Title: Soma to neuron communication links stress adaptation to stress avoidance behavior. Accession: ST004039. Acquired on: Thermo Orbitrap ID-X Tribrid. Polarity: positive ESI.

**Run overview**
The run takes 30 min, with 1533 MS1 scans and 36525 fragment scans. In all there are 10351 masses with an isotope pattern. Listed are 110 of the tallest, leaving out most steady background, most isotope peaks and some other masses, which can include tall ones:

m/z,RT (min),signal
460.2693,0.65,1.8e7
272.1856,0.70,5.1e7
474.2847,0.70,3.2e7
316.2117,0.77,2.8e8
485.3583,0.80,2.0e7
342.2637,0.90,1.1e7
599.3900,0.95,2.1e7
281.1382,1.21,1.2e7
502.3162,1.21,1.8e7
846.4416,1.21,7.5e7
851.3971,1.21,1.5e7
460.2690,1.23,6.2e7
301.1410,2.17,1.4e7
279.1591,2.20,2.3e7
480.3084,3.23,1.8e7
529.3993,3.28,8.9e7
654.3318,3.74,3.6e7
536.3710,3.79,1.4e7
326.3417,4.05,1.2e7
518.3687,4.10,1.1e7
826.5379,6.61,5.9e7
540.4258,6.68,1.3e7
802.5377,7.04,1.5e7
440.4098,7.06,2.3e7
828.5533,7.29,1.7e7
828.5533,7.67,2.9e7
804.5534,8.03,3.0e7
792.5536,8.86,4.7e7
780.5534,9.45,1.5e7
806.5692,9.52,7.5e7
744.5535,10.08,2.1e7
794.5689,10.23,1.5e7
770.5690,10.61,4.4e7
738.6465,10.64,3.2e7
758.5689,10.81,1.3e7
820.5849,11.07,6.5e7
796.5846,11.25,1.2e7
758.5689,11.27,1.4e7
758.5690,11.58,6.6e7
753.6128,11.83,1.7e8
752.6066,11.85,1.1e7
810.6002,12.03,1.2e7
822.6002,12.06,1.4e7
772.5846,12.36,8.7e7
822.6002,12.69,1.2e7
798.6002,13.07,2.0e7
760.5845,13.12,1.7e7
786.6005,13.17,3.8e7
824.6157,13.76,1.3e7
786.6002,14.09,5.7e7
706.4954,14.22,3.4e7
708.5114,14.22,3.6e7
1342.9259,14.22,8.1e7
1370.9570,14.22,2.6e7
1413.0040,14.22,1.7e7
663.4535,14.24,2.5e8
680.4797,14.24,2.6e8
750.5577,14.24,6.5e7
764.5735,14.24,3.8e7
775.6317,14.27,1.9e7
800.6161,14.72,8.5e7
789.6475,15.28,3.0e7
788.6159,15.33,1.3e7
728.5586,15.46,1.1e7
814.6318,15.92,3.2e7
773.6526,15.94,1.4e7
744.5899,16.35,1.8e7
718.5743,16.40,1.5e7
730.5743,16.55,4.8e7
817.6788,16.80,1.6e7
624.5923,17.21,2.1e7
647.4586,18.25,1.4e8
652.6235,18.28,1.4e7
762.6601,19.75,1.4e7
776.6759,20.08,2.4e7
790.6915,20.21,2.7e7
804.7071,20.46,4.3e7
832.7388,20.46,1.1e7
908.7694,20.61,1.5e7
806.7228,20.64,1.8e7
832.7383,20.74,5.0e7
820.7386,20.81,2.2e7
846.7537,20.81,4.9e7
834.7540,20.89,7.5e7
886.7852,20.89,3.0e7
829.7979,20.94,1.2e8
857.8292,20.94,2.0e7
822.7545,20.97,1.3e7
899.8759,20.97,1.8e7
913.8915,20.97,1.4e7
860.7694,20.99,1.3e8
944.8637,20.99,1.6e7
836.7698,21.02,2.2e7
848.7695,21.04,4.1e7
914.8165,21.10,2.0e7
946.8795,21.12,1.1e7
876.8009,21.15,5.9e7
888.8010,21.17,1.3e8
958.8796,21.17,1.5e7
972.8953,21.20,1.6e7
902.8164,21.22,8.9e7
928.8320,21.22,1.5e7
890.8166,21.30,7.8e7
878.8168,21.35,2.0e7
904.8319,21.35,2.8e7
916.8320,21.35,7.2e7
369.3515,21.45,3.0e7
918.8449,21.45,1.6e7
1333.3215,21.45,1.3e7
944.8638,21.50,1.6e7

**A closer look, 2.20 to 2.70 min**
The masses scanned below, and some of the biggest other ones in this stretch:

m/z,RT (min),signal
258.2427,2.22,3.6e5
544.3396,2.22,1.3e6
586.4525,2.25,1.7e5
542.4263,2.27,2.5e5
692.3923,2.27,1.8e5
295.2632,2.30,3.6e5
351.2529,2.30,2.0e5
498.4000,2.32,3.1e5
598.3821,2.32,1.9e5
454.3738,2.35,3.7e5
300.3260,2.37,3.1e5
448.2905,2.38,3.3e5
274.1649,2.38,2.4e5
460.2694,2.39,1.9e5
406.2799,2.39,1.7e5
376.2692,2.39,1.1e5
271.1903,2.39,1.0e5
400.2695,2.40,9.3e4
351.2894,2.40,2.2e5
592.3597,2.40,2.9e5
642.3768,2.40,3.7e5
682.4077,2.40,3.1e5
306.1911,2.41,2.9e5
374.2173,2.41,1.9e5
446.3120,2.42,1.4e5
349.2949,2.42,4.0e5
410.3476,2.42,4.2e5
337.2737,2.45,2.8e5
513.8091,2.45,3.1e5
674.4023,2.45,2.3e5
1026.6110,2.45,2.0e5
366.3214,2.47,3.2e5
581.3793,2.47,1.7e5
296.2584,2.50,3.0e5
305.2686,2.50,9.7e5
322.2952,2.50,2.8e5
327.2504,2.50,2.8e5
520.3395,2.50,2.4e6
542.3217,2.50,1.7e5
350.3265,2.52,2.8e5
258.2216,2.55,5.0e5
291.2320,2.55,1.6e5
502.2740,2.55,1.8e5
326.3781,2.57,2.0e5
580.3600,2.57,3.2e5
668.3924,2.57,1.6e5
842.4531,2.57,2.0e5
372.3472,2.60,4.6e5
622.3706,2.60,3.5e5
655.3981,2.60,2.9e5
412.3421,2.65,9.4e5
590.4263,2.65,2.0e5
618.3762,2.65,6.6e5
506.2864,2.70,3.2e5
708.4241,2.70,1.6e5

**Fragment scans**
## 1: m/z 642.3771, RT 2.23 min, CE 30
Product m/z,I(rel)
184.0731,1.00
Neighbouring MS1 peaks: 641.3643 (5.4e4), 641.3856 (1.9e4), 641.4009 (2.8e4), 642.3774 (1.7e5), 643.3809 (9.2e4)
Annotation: Ion formula probably C33H57NO9P+.
Assigned peaks: 184.0731 C5H15NO4P+

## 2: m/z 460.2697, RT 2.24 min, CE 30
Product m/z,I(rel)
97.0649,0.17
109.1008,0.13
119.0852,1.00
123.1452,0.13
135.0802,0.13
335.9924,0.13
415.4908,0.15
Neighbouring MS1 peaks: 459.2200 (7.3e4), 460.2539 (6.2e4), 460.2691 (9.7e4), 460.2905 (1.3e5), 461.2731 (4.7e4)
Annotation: Ion formula probably C26H38NO6+. A better scan would help confirm this. The spectrum may be mixed.
Assigned peaks: 97.0649 C6H9O+; 109.1008 C8H13+; 119.0852 C9H11+; 135.0802 C9H11O+

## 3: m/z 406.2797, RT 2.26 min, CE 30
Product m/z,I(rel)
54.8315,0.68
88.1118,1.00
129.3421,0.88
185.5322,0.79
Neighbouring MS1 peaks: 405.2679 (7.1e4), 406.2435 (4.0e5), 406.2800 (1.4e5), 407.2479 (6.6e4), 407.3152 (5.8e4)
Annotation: Ion formula probably C20H40NO7+. A better scan would help confirm this. Some main peaks are unassigned, so the spectrum may be mixed. The spectrum may be mixed.

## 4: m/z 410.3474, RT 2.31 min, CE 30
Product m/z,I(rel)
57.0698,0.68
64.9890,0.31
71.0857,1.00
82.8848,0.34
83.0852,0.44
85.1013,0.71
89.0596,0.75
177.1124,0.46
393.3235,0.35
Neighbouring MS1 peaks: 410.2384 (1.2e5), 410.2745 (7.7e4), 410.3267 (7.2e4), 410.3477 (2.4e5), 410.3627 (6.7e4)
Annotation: Ion C21H48NO6+, likely [M+NH4]+ of C21H44O6; structure open. Class: Organooxygen compounds.
Assigned peaks: 57.0698 C4H9+; 71.0857 C5H11+; 83.0852 C6H11+; 85.1013 C6H13+
Possible structures for C21H44O6 [M+NH4]+ (probability): CCCCCCCCCCOCC(C)OCCOCCOCCOCCO (in silico), p=0.09; CCCCCCCCCCOCCCOCCOCCOCCOCCO (in silico), p=0.05; other, p=0.86

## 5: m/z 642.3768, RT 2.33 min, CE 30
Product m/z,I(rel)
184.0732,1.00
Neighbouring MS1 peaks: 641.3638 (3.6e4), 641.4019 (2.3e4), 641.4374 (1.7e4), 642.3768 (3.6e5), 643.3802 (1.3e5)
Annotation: Ion formula probably C33H57NO9P+.
Assigned peaks: 184.0732 C5H15NO4P+

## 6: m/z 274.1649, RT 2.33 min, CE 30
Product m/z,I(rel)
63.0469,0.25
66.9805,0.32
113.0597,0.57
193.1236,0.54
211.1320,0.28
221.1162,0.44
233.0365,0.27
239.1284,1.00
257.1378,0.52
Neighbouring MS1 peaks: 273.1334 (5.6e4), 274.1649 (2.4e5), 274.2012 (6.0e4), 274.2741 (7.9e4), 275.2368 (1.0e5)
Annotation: Ion C13H24NO5+, likely [M+NH4]+ of C13H20O5; structure open.
Assigned peaks: 113.0597 C6H9O2+; 211.1320 C12H19O3+ (loss of CH5NO2); 221.1162 C13H17O3+ (loss of 2 H2O + NH3); 239.1284 C13H19O4+ (loss of H2O + NH3); 257.1378 C13H21O5+ (loss of NH3)

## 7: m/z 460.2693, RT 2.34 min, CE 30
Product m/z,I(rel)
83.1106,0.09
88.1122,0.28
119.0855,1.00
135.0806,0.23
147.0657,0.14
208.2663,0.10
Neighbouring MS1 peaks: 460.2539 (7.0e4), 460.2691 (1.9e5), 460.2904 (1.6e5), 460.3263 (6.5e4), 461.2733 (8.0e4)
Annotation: Ion formula probably C26H38NO6+. The spectrum may be mixed.
Assigned peaks: 88.1122 C5H14N+; 119.0855 C9H11+; 135.0806 C9H11O+; 147.0657 C6H11O4+

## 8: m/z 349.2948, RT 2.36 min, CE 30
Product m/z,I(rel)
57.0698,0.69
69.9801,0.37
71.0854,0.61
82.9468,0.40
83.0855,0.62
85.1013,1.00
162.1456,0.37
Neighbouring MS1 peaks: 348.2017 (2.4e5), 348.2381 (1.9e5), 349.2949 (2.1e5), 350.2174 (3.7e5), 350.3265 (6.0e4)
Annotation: Ion C19H41O5+, likely [M+H]+ of C19H40O5; structure open.
Assigned peaks: 57.0698 C4H9+; 71.0854 C5H11+; 83.0855 C6H11+; 85.1013 C6H13+

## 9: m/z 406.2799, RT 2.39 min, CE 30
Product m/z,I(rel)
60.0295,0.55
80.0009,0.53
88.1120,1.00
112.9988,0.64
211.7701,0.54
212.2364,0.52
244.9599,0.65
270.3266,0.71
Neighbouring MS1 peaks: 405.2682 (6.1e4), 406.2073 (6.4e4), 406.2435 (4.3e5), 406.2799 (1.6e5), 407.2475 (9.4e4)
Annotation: Ion formula probably C20H40NO7+. A better scan would help confirm this. Some main peaks are unassigned, so the spectrum may be mixed. The spectrum may be mixed.

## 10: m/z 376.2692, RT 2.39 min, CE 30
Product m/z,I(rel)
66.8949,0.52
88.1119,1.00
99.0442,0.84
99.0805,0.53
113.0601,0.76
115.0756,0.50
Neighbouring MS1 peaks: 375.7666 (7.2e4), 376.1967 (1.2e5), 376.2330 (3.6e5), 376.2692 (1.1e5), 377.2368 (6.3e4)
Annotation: Ion formula probably C19H38NO6+. The spectrum may be mixed.
Assigned peaks: 88.1119 C5H14N+; 99.0442 C5H7O2+; 99.0805 C6H11O+; 113.0601 C6H9O2+; 115.0756 C6H11O2+

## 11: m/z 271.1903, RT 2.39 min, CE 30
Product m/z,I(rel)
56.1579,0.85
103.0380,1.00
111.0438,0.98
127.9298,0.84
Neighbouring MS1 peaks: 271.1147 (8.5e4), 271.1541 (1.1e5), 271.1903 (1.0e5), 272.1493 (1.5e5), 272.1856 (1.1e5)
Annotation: Composition C15H27O4+; not identified further. The spectrum may be mixed.
Assigned peaks: 103.0380 C4H7O3+; 111.0438 C6H7O2+

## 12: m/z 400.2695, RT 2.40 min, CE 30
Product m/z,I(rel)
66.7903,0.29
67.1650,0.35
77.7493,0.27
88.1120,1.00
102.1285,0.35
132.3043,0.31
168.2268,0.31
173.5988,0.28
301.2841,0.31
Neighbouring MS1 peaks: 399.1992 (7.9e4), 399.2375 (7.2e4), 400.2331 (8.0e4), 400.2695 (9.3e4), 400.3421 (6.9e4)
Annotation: Ion formula probably C21H38NO6+. This ion alone may not settle the call. Some main peaks are unassigned, so the spectrum may be mixed. The spectrum may be mixed.

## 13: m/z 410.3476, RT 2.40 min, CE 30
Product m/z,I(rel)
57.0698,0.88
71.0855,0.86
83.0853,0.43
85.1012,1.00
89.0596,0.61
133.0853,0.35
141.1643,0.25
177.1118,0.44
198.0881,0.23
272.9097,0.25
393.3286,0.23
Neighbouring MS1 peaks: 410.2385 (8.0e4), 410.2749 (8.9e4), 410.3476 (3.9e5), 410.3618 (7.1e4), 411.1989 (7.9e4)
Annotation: Ion C21H48NO6+, likely [M+NH4]+ of C21H44O6; structure open. Class: Organooxygen compounds.
Assigned peaks: 57.0698 C4H9+; 71.0855 C5H11+; 83.0853 C6H11+; 85.1012 C6H13+; 141.1643 C10H21+
Possible structures for C21H44O6 [M+NH4]+ (probability): CCCCCCCCCCOCC(C)OCCOCCOCCOCCO (in silico), p=0.09; CCCCCCCCCCOCCCOCCOCCOCCOCCO (in silico), p=0.05; other, p=0.86

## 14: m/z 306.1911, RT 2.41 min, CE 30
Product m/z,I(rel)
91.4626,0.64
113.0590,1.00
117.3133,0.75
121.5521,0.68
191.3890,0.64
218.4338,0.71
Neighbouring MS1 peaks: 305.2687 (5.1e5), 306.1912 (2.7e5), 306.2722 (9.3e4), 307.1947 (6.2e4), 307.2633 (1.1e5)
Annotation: Composition C14H28NO6+; not identified further. A better scan would help confirm this. Some main peaks are unassigned, so the spectrum may be mixed.

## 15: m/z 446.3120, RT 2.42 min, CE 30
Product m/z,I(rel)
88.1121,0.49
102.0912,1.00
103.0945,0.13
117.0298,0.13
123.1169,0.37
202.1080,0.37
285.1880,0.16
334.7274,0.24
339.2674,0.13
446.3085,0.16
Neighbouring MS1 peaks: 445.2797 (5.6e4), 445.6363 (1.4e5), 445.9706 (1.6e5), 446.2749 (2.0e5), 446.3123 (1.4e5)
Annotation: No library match. Formula: undetermined. Low-mass fragments fit 123.1169 C9H15+, 102.0912 C5H12NO+, 88.1121 C5H14N+. The spectrum may be mixed.

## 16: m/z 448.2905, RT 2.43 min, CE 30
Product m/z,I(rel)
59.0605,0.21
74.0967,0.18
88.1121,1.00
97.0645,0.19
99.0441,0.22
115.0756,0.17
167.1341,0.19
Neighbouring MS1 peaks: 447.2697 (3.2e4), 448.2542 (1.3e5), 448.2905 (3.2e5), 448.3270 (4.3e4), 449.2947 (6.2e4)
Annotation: Ion formula probably C22H42NO8+.
Assigned peaks: 74.0967 C4H12N+; 88.1121 C5H14N+; 97.0645 C6H9O+; 99.0441 C5H7O2+; 115.0756 C6H11O2+

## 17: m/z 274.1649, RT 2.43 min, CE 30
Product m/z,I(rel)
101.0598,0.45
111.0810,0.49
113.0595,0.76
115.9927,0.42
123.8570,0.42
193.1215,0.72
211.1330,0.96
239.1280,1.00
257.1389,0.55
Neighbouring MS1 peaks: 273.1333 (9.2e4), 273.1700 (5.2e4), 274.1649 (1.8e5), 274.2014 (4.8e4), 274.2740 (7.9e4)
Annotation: Ion C13H24NO5+, likely [M+NH4]+ of C13H20O5; structure open.
Assigned peaks: 101.0598 C5H9O2+; 111.0810 C7H11O+; 113.0595 C6H9O2+; 193.1215 C12H17O2+; 211.1330 C12H19O3+ (loss of CH5NO2); 239.1280 C13H19O4+ (loss of H2O + NH3); 257.1389 C13H21O5+ (loss of NH3)

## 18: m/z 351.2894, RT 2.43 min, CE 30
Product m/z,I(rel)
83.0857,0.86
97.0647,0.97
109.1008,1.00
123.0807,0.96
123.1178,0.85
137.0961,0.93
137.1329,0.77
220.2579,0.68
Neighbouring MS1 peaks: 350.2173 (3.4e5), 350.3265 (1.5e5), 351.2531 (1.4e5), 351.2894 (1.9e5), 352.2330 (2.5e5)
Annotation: Composition C22H39O3+; not identified further.
Assigned peaks: 83.0857 C6H11+; 97.0647 C6H9O+; 109.1008 C8H13+; 123.0807 C8H11O+; 137.0961 C9H13O+; 137.1329 C10H17+
Possible structures for C22H38O3 [M+H]+ (probability): 13-(3,4-dimethyl-5-propylfuran-2-yl)-tridecanoic acid, CCCc1oc(CCCCCCCCCCCCC(=O)O)c(C)c1C, p=0.29; 3,4-Dimethyl-5-pentyl-2-furanundecanoic acid, CCCCCc1oc(CCCCCCCCCCC(=O)O)c(C)c1C, p=0.05; ethyl 9-(3,4-dimethyl-5-pentylfuran-2-yl)nonanoate, CCCCCc1oc(CCCCCCCCC(=O)OCC)c(C)c1C, p=0.04; ethyl 11-(3,4-dimethyl-5-propylfuran-2-yl)undecanoate, CCCc1oc(CCCCCCCCCCC(=O)OCC)c(C)c1C, p=0.04; other, p=0.58

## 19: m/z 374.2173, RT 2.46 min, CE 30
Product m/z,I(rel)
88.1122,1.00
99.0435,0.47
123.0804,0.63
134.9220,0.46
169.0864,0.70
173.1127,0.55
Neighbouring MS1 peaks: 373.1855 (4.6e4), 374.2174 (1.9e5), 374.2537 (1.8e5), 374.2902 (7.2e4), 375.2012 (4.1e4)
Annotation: Ion formula probably C18H32NO7+. A better scan would help confirm this. The spectrum may be mixed.
Assigned peaks: 88.1122 C5H14N+; 99.0435 C5H7O2+; 123.0804 C8H11O+; 169.0864 C9H13O3+

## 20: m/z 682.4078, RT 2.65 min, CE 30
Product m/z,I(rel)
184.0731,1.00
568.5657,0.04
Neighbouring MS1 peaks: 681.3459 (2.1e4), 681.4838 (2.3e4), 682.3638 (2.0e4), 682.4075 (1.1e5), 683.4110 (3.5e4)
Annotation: Ion formula probably C36H61NO9P+. A better scan would help confirm this.
Assigned peaks: 184.0731 C5H15NO4P+

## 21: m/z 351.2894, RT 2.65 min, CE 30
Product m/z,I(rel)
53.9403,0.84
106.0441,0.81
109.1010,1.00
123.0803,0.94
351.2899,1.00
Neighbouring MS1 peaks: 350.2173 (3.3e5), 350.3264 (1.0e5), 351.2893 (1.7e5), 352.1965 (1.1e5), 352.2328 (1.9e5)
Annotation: Ion formula probably C22H39O3+. The spectrum may be mixed.
Assigned peaks: 109.1010 C8H13+; 123.0803 C8H11O+; 351.2899 C22H39O3+ precursor

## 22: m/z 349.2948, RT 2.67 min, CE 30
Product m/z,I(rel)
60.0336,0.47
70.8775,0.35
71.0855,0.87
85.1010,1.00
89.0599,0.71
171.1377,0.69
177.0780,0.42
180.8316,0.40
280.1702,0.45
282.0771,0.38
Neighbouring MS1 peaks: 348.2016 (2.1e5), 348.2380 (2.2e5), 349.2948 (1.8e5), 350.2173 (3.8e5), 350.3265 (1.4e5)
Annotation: Ion formula probably C19H41O5+.
Assigned peaks: 71.0855 C5H11+; 85.1010 C6H13+; 171.1377 C10H19O2+
Possible structures for C19H40O5 [M+H]+ (probability): 2-[2-[2-(2-undecoxyethoxy)ethoxy]ethoxy]ethanol, CCCCCCCCCCCOCCOCCOCCOCCO, p=0.43; other, p=0.57

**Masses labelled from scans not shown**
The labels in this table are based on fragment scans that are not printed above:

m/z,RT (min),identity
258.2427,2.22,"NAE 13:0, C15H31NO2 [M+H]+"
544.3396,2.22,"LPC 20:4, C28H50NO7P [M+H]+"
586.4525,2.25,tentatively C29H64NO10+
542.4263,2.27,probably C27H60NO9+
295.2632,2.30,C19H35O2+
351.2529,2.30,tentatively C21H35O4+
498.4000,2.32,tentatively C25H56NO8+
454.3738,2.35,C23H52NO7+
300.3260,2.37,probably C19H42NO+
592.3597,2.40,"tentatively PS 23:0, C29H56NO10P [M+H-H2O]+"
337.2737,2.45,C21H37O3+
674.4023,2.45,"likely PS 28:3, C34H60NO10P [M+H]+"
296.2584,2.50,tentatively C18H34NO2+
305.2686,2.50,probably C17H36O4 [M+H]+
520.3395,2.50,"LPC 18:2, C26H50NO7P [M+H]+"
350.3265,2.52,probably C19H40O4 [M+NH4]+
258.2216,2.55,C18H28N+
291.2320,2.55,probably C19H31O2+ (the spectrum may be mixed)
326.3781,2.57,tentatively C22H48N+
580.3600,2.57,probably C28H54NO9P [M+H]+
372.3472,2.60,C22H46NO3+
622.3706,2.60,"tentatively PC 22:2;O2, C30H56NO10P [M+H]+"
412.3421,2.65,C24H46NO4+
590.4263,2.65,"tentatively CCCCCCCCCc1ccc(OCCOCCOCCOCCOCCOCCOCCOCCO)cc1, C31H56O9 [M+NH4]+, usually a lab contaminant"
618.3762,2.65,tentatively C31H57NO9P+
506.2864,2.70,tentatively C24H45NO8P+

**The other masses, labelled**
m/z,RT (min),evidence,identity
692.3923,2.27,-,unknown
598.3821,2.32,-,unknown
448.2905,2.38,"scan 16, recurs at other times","tentatively C22H42NO8+ (perhaps background, or a peak's tail)"
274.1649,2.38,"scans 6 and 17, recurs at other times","probably C13H20O5 [M+NH4]+ (perhaps background, or a peak's tail)"
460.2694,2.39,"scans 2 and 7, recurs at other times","tentatively C26H38NO6+ (the spectrum may be mixed) (perhaps background, or a peak's tail)"
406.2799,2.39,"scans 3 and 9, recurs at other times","tentatively C20H40NO7+ (the spectrum may be mixed) (perhaps background, or a peak's tail)"
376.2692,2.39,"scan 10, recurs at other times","tentatively C19H38NO6+ (the spectrum may be mixed) (perhaps background, or a peak's tail)"
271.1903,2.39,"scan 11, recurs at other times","C15H27O4+ (the spectrum may be mixed) (perhaps background, or a peak's tail)"
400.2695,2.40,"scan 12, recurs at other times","tentatively C21H38NO6+ (the spectrum may be mixed) (perhaps background, or a peak's tail)"
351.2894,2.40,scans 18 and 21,C22H39O3+
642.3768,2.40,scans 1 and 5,tentatively C33H57NO9P+
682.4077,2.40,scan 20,tentatively C36H61NO9P+
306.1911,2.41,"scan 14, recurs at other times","probably C14H28NO6+ (the spectrum may be mixed) (perhaps background, or a peak's tail)"
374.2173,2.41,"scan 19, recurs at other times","tentatively C18H32NO7+ (the spectrum may be mixed) (perhaps background, or a peak's tail)"
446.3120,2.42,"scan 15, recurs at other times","unknown (perhaps background, or a peak's tail)"
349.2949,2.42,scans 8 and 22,probably C19H40O5 [M+H]+
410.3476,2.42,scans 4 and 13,probably C21H44O6 [M+NH4]+
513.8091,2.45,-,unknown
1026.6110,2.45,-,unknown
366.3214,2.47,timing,probably [M+NH4]+ of the molecule that gives 349.2949 (C19H40O5)
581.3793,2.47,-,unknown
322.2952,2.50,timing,probably [M+NH4]+ of the molecule that gives 305.2686 (C17H36O4)
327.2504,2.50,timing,probably [M+Na]+ of the molecule that gives 305.2686 (C17H36O4)
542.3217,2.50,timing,probably [M+Na]+ of the molecule that gives 520.3395 (LPC 18:2)
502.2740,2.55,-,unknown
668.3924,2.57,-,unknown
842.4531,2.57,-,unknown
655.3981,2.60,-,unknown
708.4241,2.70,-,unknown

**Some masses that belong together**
- At 2.42 min, 2 masses probably come from one molecule, C19H40O5: 349.2949 [M+H]+ and 366.3214 [M+NH4]+.
- At 2.50 min, 2 masses probably come from one molecule, LPC 18:2 (C26H50NO7P): 520.3395 [M+H]+ and 542.3217 [M+Na]+.
- At 2.50 min, 3 masses probably come from one molecule, C17H36O4: 305.2686 [M+H]+, 327.2504 [M+Na]+ and 322.2952 [M+NH4]+.